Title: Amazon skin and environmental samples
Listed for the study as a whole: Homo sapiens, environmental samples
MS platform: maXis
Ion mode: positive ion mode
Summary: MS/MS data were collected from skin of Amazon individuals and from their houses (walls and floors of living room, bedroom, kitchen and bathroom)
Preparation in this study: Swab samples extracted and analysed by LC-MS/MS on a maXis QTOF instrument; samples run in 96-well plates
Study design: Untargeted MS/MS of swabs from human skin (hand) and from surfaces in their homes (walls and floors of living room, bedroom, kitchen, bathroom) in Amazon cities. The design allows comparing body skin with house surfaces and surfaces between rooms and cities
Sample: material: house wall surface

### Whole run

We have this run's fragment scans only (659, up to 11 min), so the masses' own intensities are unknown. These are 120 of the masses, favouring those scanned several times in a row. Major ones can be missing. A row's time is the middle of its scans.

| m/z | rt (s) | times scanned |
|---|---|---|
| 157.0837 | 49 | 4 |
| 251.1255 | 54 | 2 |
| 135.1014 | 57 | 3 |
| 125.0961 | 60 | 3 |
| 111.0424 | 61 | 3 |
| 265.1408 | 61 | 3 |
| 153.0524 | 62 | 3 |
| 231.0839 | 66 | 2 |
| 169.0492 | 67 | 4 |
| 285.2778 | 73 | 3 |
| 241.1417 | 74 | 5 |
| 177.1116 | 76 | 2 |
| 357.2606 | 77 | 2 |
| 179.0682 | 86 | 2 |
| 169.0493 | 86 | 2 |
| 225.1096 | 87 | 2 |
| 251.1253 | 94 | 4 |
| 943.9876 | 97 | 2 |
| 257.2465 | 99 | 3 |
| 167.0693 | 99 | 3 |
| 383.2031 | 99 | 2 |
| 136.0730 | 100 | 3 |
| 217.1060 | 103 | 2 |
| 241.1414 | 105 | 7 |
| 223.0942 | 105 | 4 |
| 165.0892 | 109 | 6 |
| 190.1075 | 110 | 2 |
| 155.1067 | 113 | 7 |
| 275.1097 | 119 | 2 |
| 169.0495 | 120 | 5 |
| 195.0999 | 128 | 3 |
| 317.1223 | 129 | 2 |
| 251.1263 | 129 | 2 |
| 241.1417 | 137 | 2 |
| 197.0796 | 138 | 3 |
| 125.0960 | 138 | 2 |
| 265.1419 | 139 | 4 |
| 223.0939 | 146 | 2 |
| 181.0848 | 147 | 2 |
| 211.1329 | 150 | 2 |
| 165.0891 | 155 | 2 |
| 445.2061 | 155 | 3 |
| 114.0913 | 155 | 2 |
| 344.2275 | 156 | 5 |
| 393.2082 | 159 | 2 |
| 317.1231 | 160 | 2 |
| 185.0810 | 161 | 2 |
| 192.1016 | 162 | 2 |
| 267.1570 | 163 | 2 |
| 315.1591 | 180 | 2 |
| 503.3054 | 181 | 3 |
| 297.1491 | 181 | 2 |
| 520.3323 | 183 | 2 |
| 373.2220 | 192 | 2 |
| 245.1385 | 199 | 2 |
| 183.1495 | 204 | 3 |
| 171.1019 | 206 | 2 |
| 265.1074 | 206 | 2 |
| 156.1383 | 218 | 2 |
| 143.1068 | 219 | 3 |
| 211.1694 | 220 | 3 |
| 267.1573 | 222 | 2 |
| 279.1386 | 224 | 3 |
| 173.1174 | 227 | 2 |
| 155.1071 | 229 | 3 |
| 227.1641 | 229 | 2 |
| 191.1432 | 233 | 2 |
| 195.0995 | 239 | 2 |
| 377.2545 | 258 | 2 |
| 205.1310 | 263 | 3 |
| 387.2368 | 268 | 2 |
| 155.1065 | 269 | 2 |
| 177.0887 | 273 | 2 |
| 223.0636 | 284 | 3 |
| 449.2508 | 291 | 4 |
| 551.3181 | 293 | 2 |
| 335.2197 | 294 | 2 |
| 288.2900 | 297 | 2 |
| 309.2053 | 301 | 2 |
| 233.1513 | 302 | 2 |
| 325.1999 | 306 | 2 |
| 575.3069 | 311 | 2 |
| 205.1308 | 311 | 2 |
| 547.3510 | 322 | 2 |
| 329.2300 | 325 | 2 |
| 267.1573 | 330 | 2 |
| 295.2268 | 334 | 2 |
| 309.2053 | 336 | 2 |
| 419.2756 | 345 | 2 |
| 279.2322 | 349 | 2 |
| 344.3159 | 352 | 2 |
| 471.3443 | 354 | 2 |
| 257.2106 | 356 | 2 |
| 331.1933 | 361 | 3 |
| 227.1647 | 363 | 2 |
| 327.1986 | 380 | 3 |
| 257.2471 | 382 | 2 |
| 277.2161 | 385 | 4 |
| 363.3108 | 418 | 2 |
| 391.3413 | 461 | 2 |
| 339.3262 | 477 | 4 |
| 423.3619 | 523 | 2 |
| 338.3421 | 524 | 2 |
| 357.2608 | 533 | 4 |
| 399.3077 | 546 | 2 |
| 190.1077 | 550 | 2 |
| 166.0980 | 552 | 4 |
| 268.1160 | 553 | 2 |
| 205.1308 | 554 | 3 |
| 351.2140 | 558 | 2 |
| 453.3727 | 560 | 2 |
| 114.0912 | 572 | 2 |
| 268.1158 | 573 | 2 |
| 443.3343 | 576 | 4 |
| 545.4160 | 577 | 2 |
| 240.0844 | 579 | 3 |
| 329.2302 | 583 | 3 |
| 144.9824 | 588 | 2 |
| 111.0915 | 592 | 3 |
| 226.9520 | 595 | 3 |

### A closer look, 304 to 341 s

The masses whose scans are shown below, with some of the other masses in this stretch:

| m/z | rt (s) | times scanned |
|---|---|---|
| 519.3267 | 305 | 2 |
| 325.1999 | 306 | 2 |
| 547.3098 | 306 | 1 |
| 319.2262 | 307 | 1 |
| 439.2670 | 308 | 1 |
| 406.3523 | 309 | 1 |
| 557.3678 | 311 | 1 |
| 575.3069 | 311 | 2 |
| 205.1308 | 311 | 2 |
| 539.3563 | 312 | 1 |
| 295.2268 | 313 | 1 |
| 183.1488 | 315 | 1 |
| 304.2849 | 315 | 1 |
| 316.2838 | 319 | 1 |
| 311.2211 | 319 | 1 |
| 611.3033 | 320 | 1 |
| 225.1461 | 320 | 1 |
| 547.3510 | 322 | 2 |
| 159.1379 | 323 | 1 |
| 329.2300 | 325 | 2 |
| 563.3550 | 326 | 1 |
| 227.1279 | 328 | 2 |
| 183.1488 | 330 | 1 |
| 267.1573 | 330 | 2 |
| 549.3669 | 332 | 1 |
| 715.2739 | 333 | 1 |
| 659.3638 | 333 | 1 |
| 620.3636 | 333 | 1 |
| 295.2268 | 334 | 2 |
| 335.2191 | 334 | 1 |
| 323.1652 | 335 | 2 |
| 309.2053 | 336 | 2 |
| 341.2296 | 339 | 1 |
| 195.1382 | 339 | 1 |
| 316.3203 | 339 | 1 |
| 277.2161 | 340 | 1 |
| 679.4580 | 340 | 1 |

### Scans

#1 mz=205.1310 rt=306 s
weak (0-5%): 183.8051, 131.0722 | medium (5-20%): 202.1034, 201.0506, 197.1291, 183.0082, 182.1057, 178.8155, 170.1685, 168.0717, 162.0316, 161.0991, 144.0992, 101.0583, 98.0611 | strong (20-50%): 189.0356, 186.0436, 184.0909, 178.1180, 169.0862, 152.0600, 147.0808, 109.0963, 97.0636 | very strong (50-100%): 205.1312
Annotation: Ion formula probably C10H18N2NaO+. Another ion of the same compound would help confirm this. Much of the strong signal is not assigned to this ion.

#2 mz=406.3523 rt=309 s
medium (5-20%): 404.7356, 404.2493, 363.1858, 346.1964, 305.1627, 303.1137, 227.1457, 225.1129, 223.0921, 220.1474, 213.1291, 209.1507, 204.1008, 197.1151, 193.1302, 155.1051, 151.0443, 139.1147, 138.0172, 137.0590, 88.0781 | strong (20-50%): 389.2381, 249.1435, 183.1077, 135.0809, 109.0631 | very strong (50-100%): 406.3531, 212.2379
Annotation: Small ions: 135.0809 C9H11O+. Formula: undetermined. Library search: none.

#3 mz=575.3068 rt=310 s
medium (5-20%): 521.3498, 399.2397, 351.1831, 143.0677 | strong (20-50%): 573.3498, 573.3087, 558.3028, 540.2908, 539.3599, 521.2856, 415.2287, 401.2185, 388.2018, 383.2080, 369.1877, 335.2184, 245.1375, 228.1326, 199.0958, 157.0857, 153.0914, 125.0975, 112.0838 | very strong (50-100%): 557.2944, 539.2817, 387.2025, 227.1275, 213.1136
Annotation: Ion formula probably C28H47O12+.
Peak assignments:
- 153.0914 C9H13O2+
- 157.0857 C8H13O3+
- 199.0958 C10H15O4+
- 227.1275 C12H19O4+
- 245.1375 C12H21O5+
- 383.2080 C20H31O7+
- 387.2025 C19H31O8+
- 399.2397 C21H35O7+
- 401.2185 C20H33O8+
- 539.2817 C28H43O10+ (2 H2O lost)
- 540.2908 C28H44O10+•
- 557.2944 C28H45O11+ (H2O lost)
- 558.3028 C28H46O11+•

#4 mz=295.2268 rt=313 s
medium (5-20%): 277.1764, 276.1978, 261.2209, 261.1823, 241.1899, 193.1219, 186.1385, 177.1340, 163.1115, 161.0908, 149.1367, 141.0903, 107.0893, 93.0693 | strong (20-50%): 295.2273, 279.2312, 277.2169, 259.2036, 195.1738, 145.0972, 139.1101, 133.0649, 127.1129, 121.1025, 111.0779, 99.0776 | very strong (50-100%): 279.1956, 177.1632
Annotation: Ion C18H31O3+, likely [M+H]+ of C18H30O3; structure open.

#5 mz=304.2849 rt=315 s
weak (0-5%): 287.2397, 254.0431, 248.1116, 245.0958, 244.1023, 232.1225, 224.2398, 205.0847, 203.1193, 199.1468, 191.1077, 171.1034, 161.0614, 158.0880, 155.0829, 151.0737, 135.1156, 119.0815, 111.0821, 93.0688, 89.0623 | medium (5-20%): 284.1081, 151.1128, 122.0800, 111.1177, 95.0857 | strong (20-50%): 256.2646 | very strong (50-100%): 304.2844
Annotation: Ion formula probably C17H38NO3+.

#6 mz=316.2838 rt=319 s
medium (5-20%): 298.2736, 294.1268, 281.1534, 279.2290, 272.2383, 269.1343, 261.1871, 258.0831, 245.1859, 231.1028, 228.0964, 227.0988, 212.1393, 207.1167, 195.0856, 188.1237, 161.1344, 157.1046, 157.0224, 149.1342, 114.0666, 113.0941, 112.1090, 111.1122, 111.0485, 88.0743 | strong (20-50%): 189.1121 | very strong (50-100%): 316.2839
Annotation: Ion formula probably C18H38NO3+. This scan alone may not settle the call. Much of the strong signal is not assigned to this ion.

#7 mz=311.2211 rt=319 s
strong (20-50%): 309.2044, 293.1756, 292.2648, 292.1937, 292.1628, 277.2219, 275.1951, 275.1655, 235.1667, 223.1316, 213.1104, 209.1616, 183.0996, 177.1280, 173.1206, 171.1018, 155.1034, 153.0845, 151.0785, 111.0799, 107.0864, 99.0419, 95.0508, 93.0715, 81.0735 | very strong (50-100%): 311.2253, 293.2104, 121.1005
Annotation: Mass differences fit H2O to 293.2104. Ranked ion formulas (unconfirmed): C18H31O4+, score 0.87. If C18H31O4+: fragments: 293.2104 C18H29O3+, 223.1316 C13H19O3+, 177.1280 C12H17O+, 171.1018 C9H15O3+, 121.1005 C9H13+, 111.0799 C7H11O+, 107.0864 C8H11+. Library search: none.

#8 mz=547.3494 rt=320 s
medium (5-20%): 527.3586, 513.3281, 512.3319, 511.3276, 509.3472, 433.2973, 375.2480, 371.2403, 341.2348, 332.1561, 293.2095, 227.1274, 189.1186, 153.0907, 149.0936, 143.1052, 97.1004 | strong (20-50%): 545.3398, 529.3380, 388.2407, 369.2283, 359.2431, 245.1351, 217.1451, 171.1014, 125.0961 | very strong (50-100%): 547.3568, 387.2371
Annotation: Mass differences fit H2O to 529.3380, 2 H2O to 511.3276. Small ions: 97.1004 C7H13+. Formula: undetermined. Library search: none.

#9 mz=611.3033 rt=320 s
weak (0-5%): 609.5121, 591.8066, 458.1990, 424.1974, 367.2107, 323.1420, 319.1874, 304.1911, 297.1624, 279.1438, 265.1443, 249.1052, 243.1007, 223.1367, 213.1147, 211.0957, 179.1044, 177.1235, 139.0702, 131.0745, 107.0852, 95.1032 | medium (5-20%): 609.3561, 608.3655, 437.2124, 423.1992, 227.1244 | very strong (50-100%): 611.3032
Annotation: Ion formula probably C29H48NaO12+. Another ion of the same compound would help confirm this.

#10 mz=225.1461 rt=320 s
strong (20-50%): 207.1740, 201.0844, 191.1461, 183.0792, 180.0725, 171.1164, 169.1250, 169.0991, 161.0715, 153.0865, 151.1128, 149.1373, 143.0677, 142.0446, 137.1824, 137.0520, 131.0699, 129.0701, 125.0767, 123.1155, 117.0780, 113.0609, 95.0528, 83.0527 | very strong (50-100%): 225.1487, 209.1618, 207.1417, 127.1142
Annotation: Formula: undetermined. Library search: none.

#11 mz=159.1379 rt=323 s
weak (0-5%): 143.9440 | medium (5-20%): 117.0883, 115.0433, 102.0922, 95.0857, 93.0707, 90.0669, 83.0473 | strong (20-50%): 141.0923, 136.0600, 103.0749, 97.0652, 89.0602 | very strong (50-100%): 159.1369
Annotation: Ion formula probably C9H19O2+.
Peak assignments:
- 93.0707 C7H9+
- 95.0857 C7H11+
- 97.0652 C6H9O+
- 103.0749 C5H11O2+ (C4H8 lost)
- 159.1369 precursor
Chance of each structure for C9H18O2 [M+H]+:
- 4-ethyl-5-methylhexanoic acid, CCC(CCC(=O)O)C(C)C: 11%
- Methyl n-octanoate, CCCCCCCC(=O)OC: 7%
- 5,6-dimethylheptanoic acid, CC(C)C(C)CCCC(=O)O: 7%
- 7-methyloctanoic acid, CC(C)CCCCCC(=O)O: 5%
- other: 70%

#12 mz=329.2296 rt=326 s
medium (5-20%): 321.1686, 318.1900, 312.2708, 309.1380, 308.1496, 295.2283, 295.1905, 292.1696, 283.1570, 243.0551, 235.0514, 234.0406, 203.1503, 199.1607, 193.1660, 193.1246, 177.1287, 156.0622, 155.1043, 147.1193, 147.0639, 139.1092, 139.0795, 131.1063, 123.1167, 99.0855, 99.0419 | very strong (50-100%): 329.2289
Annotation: Ion formula probably C16H34NaO5+. Another ion of the same compound would help confirm this.

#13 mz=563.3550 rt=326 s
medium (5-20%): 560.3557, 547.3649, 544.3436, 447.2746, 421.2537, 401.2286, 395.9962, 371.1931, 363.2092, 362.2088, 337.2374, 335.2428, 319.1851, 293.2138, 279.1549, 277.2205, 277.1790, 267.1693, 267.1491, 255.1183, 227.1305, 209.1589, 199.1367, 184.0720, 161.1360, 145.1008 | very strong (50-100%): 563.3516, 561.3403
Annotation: Small ions: 145.1008 C11H13+. Ranked ion formulas (unconfirmed): C27H51N2O10+, score 0.15. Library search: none.

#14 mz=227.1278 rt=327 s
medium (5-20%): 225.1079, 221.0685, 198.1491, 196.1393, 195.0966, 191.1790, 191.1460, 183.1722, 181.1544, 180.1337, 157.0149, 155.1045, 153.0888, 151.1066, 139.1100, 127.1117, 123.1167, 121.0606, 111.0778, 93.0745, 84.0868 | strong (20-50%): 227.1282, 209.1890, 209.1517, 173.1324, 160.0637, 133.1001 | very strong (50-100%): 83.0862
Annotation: Composition C12H19O4+; not identified further. Much of the strong signal is not assigned to this ion.

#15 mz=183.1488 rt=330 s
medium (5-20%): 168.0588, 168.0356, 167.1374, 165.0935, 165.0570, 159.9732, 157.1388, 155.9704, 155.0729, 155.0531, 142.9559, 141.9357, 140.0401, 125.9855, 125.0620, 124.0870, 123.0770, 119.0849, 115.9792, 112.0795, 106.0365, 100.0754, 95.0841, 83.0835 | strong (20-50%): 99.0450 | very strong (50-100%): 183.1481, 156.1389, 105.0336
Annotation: Ion formula probably C10H19N2O+. This scan alone may not settle the call. Much of the strong signal is not assigned to this ion.

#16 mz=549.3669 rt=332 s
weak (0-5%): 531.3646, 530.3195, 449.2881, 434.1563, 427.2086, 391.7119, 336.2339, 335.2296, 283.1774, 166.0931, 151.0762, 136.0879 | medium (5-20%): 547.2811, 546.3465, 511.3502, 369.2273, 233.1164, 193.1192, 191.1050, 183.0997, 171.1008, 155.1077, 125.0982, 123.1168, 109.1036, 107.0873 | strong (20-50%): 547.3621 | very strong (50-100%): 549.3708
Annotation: Small ions: 155.1077 C9H15O2+, 151.0762 C9H11O2+, 123.1168 C9H15+. Formula: undetermined. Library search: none.

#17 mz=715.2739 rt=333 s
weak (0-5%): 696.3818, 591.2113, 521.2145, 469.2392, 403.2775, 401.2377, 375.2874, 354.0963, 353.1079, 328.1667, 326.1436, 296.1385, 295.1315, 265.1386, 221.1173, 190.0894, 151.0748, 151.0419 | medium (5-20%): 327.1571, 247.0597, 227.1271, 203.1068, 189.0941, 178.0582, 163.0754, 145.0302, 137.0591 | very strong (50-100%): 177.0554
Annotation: Tentatively COc1cc(C=CC(=O)OCC(Cc2ccc(O)c(OC)c2)C(COC(=O)C=Cc2ccc(O)c(OC)c2)Cc2ccc(O)c(OC)c2)ccc1O (C40H42O12, [M+H]+). Likely class: Dibenzylbutane lignans.
Peak assignments:
- 137.0591 C8H9O2+
- 163.0754 C10H11O2+
- 177.0554 C10H9O3+
- 203.1068 C13H15O2+
- 227.1271 C12H19O4+
- 247.0597 C13H11O5+
- 327.1571 C20H23O4+
- 469.2392 C31H33O4+
Chance of each structure for C40H42O12 [M+H]+:
- COc1cc(C=CC(=O)OCC(Cc2ccc(O)c(OC)c2)C(COC(=O)C=Cc2ccc(O)c(OC)c2)Cc2ccc(O)c(OC)c2)ccc1O: 70%
- COc1ccc(C=CC(=O)OCC(Cc2ccc(O)c(OC)c2)C(COC(=O)C=Cc2ccc(O)c(OC)c2)Cc2ccc(O)c(OC)c2)cc1O: 4%
- other: 26%

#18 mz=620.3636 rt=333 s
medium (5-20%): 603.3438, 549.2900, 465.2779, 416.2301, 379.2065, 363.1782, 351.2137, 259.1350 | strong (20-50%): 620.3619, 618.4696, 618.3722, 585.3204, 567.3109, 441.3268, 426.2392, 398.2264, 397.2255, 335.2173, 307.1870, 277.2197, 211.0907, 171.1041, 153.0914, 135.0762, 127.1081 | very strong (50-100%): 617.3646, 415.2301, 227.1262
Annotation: Ion formula probably C30H54NO12+. Another ion of the same compound would help confirm this.

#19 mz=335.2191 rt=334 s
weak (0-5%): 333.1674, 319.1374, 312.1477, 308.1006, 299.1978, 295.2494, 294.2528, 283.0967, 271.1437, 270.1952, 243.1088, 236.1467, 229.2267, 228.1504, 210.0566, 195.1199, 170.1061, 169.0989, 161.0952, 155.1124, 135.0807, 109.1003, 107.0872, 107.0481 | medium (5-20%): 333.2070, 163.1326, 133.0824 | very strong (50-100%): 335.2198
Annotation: Ion formula probably C18H32NaO4+. This scan alone may not settle the call.

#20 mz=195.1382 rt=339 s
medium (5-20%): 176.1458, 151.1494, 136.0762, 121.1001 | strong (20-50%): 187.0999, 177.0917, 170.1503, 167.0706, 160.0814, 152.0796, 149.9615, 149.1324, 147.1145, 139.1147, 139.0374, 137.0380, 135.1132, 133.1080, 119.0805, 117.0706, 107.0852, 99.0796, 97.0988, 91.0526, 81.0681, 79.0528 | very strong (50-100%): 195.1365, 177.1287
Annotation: Mass differences fit CH2O2 to 149.1324. Small ions: 149.1324 C11H17+, 136.0762 C8H10NO+, 107.0852 C8H11+. Formula: undetermined. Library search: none.

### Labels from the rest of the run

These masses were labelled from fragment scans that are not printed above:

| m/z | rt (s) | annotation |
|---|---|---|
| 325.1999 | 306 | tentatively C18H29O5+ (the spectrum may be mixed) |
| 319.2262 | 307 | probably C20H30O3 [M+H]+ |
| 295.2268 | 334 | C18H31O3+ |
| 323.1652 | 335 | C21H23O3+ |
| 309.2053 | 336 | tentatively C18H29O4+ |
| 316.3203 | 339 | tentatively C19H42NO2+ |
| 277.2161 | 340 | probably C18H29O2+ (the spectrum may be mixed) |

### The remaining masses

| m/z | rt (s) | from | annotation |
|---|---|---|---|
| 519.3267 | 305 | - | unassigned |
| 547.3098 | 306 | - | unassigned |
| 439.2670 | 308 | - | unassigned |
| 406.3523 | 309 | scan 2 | unassigned |
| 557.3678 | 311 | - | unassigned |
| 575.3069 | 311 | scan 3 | tentatively C28H47O12+ |
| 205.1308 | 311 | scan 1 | tentatively C10H18N2NaO+ (the spectrum may be mixed) |
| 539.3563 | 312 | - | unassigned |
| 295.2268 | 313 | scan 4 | probably C18H30O3 [M+H]+ |
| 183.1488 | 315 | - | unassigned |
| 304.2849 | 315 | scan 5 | tentatively C17H38NO3+ |
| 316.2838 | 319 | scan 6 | tentatively C18H38NO3+ (the spectrum may be mixed) |
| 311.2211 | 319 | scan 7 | unassigned |
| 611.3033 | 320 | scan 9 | tentatively C29H48NaO12+ |
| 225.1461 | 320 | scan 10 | unassigned |
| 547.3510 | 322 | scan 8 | unassigned |
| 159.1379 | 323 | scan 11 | tentatively C9H19O2+ |
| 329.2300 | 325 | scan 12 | tentatively C16H34NaO5+ |
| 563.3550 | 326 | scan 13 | unassigned |
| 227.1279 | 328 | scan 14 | probably C12H19O4+ (the spectrum may be mixed) |
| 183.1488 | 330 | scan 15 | tentatively C10H19N2O+ (the spectrum may be mixed) |
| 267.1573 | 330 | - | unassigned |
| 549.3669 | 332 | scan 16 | unassigned |
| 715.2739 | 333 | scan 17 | tentatively COc1cc(C=CC(=O)OCC(Cc2ccc(O)c(OC)c2)C(COC(=O)C=Cc2ccc(O)c(OC)c2)Cc2ccc(O)c(OC)c2)ccc1O, C40H42O12 [M+H]+ |
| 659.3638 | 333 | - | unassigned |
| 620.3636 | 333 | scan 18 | tentatively C30H54NO12+ |
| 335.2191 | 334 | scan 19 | tentatively C18H32NaO4+ |
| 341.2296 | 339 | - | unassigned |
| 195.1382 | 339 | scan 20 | unassigned |
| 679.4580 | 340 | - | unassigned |